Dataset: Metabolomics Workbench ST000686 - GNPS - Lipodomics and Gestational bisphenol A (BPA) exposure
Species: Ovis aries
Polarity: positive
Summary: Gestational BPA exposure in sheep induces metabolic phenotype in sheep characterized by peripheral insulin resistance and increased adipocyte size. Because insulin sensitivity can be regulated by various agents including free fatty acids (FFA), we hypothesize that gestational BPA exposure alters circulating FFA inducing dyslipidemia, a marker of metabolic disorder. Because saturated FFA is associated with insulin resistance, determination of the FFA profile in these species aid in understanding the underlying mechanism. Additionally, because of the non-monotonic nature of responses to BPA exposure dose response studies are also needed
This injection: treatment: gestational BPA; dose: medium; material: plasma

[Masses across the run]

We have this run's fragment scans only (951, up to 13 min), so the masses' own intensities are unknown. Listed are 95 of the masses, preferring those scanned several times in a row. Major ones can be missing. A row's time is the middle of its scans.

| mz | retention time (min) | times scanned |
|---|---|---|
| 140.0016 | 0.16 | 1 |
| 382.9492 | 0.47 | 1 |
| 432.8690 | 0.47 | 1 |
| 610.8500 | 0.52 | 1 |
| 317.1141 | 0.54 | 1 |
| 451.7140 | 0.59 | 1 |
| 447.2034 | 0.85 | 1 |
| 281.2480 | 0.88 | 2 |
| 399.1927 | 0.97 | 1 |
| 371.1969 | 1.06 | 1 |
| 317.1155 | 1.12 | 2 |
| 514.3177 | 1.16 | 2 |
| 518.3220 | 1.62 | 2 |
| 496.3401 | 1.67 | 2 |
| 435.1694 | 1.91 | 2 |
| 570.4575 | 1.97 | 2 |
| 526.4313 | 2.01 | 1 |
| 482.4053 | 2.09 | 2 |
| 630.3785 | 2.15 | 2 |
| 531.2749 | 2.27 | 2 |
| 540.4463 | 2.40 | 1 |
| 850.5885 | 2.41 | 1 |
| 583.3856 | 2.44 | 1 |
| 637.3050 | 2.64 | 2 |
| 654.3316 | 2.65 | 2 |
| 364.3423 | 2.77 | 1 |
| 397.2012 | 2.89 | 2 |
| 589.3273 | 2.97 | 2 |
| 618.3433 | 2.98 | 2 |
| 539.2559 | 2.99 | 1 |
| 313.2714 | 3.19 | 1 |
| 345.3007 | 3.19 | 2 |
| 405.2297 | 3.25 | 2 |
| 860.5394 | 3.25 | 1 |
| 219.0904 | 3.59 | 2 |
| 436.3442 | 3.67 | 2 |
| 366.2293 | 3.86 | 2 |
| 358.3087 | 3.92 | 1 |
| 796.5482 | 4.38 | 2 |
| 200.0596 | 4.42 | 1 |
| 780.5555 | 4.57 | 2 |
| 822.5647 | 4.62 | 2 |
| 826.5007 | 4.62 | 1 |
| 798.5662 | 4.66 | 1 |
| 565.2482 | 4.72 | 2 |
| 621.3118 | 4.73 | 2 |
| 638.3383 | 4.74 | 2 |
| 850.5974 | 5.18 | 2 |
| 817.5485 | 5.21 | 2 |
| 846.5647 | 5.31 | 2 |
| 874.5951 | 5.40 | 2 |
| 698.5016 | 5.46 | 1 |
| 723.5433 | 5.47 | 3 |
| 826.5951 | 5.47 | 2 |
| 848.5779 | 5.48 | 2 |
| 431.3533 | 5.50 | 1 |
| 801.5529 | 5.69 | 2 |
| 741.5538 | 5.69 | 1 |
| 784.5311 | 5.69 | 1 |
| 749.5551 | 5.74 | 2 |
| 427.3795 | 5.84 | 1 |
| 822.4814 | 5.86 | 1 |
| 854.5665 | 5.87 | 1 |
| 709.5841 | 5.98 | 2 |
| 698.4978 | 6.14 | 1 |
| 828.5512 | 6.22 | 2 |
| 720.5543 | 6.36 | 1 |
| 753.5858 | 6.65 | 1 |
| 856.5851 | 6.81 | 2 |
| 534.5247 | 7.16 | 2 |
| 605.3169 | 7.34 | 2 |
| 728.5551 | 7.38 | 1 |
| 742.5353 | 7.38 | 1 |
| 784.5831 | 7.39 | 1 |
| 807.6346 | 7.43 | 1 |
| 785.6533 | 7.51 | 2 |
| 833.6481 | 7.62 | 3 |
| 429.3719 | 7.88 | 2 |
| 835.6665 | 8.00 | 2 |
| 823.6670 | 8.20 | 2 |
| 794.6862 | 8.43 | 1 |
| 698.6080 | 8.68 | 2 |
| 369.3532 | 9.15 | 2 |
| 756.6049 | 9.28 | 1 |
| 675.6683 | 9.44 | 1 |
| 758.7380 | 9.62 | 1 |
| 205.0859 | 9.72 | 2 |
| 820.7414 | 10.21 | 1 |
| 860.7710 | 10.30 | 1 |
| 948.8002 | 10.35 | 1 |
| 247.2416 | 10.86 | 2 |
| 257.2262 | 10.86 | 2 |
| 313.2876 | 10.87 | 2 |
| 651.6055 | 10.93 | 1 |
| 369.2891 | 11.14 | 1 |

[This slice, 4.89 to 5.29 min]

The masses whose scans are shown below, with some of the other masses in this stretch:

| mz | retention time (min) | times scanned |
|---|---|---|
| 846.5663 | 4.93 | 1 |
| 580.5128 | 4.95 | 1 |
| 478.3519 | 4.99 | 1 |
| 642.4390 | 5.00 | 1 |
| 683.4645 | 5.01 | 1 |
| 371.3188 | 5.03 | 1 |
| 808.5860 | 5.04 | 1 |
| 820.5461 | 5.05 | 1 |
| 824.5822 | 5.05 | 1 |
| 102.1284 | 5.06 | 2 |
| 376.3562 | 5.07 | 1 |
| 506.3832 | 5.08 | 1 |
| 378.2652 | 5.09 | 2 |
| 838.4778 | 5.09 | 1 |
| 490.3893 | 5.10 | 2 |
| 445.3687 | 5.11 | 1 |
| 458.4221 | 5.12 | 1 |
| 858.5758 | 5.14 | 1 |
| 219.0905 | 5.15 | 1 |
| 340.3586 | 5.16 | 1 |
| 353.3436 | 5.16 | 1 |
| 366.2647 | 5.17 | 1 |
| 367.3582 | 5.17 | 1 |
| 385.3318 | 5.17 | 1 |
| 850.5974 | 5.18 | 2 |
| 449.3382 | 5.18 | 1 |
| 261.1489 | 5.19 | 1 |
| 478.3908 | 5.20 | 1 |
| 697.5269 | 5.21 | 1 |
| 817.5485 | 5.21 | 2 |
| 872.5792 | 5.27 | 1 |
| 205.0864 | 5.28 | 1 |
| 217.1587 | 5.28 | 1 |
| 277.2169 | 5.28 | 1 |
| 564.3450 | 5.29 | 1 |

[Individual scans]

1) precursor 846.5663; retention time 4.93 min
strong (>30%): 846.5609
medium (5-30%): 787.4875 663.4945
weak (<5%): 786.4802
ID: Likely formula C46H82NO9P ([M+Na]+, ion C46H82NNaO9P+). (p = 0.87). Class: Glycerophospholipids.
Peak formulas, by exact mass:
787.4875: C43H73NaO9P+
846.5609: C46H82NNaO9P+ precursor

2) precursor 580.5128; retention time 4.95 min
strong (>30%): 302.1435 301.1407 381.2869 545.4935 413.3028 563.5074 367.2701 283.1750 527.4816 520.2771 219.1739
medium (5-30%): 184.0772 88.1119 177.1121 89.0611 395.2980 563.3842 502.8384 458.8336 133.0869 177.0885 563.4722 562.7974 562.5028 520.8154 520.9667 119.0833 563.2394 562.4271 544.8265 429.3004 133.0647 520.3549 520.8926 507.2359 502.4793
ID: Precursor loses H2O to 562.5028. Low-mass fragments fit 88.1119 C5H14N+.

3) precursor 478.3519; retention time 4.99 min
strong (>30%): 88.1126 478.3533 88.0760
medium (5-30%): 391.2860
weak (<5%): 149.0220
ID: Formula candidates: C28H48NO5+, score 0.37. Low-mass fragments fit 88.1126 C5H14N+, 88.0760 C4H10NO+.

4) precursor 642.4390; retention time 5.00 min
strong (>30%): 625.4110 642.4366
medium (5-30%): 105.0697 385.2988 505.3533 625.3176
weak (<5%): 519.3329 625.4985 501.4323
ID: Tentative composition C38H60NO7+. (p = 0.51).
Peak formulas, by exact mass:
105.0697: C8H9+
385.2988: C25H39NO2+•
505.3533: C30H49O6+
625.4110: C38H57O7+
642.4366: C38H60NO7+ precursor
Ranked candidates for C38H56O7 [M+NH4]+:
0.10 CCCCCCCCCCCCCCCC(=O)OCC(O)C1OC(c2ccc(C)cc2)OC2COC(c3ccc(C)cc3)OC21 (in silico)
0.90 something else

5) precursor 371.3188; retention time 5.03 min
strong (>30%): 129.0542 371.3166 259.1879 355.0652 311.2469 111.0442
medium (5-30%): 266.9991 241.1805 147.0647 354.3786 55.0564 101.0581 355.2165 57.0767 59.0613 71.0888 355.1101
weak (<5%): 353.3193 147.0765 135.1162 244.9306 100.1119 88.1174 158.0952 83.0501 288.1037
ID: Tentative composition C22H43O4+. A better scan would help confirm this.

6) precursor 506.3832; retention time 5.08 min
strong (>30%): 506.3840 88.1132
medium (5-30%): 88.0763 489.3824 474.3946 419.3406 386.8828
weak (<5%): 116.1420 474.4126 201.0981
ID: Formula candidates: C30H52NO5+, score 0.44. Low-mass fragments fit 116.1420 C7H18N+, 88.1132 C5H14N+, 88.0763 C4H10NO+.

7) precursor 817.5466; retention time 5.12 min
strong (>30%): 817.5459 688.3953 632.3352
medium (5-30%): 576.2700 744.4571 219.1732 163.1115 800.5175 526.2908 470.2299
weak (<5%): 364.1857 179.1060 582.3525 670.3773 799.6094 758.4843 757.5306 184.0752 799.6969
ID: Tentative composition C48H73N4O7+. A better scan would help confirm this. (p = 0.69).
Peak formulas, by exact mass:
163.1115: C11H15O+
179.1060: C11H15O2+
219.1732: C15H23O+
364.1857: C18H26N3O5+
576.2700: C32H38N3O7+
632.3352: C36H46N3O7+
688.3953: C40H54N3O7+
744.4571: C44H62N3O7+
800.5175: C48H70N3O7+
817.5459: C48H73N4O7+ precursor

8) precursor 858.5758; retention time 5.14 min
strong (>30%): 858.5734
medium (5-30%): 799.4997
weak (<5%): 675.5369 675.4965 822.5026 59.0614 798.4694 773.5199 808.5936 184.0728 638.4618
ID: Precursor loses C3H9N to 799.4997. Low-mass fragments fit 59.0614 C2H7N2+.

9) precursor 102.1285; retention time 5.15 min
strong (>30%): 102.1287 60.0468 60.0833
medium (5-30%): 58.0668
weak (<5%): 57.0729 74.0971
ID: Tentative composition C6H16N+.

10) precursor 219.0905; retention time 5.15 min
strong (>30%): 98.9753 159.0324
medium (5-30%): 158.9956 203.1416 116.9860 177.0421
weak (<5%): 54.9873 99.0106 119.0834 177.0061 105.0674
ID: Likely metal adduct ion. (p = 0.71)

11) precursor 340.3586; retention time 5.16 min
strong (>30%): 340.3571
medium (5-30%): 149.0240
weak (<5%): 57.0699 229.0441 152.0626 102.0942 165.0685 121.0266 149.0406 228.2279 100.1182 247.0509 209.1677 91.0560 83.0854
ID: Tentative composition C22H46NO+. A better scan would help confirm this.

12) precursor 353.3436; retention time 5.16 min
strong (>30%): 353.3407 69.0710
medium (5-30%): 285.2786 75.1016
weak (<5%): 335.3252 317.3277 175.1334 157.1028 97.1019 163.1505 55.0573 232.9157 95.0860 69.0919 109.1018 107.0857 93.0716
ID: The ion is C23H45O2+. A better scan would help confirm this. (p = 0.95).
Peak formulas, by exact mass:
69.0710: C5H9+
97.1019: C7H13+
285.2786: C18H37O2+
353.3407: C23H45O2+ precursor

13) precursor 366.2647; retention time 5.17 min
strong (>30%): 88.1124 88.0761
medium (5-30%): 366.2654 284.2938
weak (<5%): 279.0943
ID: Tentative composition C21H36NO4+. A better scan would help confirm this. (p = 0.80).
Peak formulas, by exact mass:
88.0761: C4H10NO+
88.1124: C5H14N+
366.2654: C21H36NO4+ precursor

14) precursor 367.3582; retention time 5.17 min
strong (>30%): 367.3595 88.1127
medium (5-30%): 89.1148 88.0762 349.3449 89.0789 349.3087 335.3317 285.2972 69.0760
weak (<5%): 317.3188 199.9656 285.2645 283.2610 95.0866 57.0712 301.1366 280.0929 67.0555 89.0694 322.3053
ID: Precursor loses H2O to 349.3449, CH4O to 335.3317. Low-mass fragments fit 88.1127 C5H14N+, 88.0762 C4H10NO+.

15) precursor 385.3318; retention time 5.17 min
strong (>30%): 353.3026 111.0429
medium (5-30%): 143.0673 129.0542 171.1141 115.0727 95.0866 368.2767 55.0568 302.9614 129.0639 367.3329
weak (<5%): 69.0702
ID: Formula candidates: C23H45O4+, score 0.70. Top candidate: [M+H]+ of C23H44O4. If C23H45O4+: fragments: 353.3026 C22H41O3+, 129.0542 C6H9O3+, 111.0429 C6H7O2+, 95.0866 C7H11+. Precursor loses CH4O to 353.3026.

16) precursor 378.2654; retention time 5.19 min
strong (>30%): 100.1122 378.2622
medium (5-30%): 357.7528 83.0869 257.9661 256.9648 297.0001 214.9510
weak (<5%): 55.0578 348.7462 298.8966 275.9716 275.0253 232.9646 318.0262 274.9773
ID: Likely formula C22H35NO4 ([M+H]+, ion C22H36NO4+). (p = 0.79). Class: Benzene and substituted derivatives. A better scan would help confirm this.
Peak formulas, by exact mass:
100.1122: C6H14N+
378.2622: C22H36NO4+ precursor
Ranked candidates for C22H35NO4 [M+H]+:
0.14 CCCCCCCCOC(=O)c1ccccc1C(=O)OCCN(CC)CC
0.86 something else

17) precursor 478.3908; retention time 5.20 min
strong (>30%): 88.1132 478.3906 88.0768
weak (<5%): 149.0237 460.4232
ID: Tentative composition C29H52NO4+. (p = 0.89). Class: Steroids and steroid derivatives. A better scan would help confirm this.
Peak formulas, by exact mass:
88.0768: C4H10NO+
88.1132: C5H14N+
478.3906: C29H52NO4+ precursor

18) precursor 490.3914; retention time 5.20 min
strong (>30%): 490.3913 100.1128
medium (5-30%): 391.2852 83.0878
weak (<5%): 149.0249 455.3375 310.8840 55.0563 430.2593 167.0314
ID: Likely formula C30H51NO4 ([M+H]+, ion C30H52NO4+). (p = 0.87).
Peak formulas, by exact mass:
100.1128: C6H14N+
391.2852: C24H39O4+
490.3913: C30H52NO4+ precursor

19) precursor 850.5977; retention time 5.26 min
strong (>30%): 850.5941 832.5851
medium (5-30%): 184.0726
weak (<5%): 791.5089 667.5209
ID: Probably PC 40:6;O, C48H84NO9P, as [M+H]+. (p = 0.86).
Peak formulas, by exact mass:
184.0726: C5H15NO4P+
832.5851: C48H83NO8P+
850.5941: C48H85NO9P+ precursor

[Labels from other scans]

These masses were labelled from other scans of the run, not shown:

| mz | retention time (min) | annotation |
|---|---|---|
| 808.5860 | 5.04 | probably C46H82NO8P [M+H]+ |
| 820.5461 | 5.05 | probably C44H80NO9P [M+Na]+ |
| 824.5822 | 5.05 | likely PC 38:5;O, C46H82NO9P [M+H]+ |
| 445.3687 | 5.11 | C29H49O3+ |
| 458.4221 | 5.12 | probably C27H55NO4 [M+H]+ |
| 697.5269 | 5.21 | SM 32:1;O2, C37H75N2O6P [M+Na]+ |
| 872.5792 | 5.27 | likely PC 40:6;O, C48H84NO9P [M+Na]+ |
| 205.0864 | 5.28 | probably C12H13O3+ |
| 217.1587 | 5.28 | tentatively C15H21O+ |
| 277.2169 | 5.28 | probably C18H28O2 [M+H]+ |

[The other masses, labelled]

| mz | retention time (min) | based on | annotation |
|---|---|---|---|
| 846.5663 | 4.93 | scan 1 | probably C46H82NO9P [M+Na]+ |
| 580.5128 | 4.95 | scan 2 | unassigned |
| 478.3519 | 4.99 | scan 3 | unassigned |
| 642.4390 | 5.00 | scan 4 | tentatively C38H60NO7+ |
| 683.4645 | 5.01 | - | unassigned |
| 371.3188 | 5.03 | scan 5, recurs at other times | tentatively C22H43O4+ (perhaps background, or a peak's tail) |
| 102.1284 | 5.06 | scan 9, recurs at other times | tentatively C6H16N+ (perhaps background, or a peak's tail) |
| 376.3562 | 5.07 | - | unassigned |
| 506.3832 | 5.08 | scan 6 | unassigned |
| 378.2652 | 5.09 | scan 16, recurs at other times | probably C22H35NO4 [M+H]+ (perhaps background, or a peak's tail) |
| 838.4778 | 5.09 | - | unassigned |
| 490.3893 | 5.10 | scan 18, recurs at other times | probably C30H51NO4 [M+H]+ (perhaps background, or a peak's tail) |
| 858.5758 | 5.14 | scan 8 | unassigned |
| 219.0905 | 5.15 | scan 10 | probably a metal adduct ion |
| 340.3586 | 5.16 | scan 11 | tentatively C22H46NO+ |
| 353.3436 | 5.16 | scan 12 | probably C23H45O2+ |
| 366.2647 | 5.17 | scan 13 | tentatively C21H36NO4+ |
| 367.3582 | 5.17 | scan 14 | unassigned |
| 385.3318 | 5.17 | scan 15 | unassigned |
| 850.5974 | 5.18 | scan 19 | likely PC 40:6;O, C48H84NO9P [M+H]+ |
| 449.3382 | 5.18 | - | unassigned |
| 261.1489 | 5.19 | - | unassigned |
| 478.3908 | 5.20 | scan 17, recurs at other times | tentatively C29H52NO4+ (perhaps background, or a peak's tail) |
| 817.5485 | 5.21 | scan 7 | tentatively C48H73N4O7+ |
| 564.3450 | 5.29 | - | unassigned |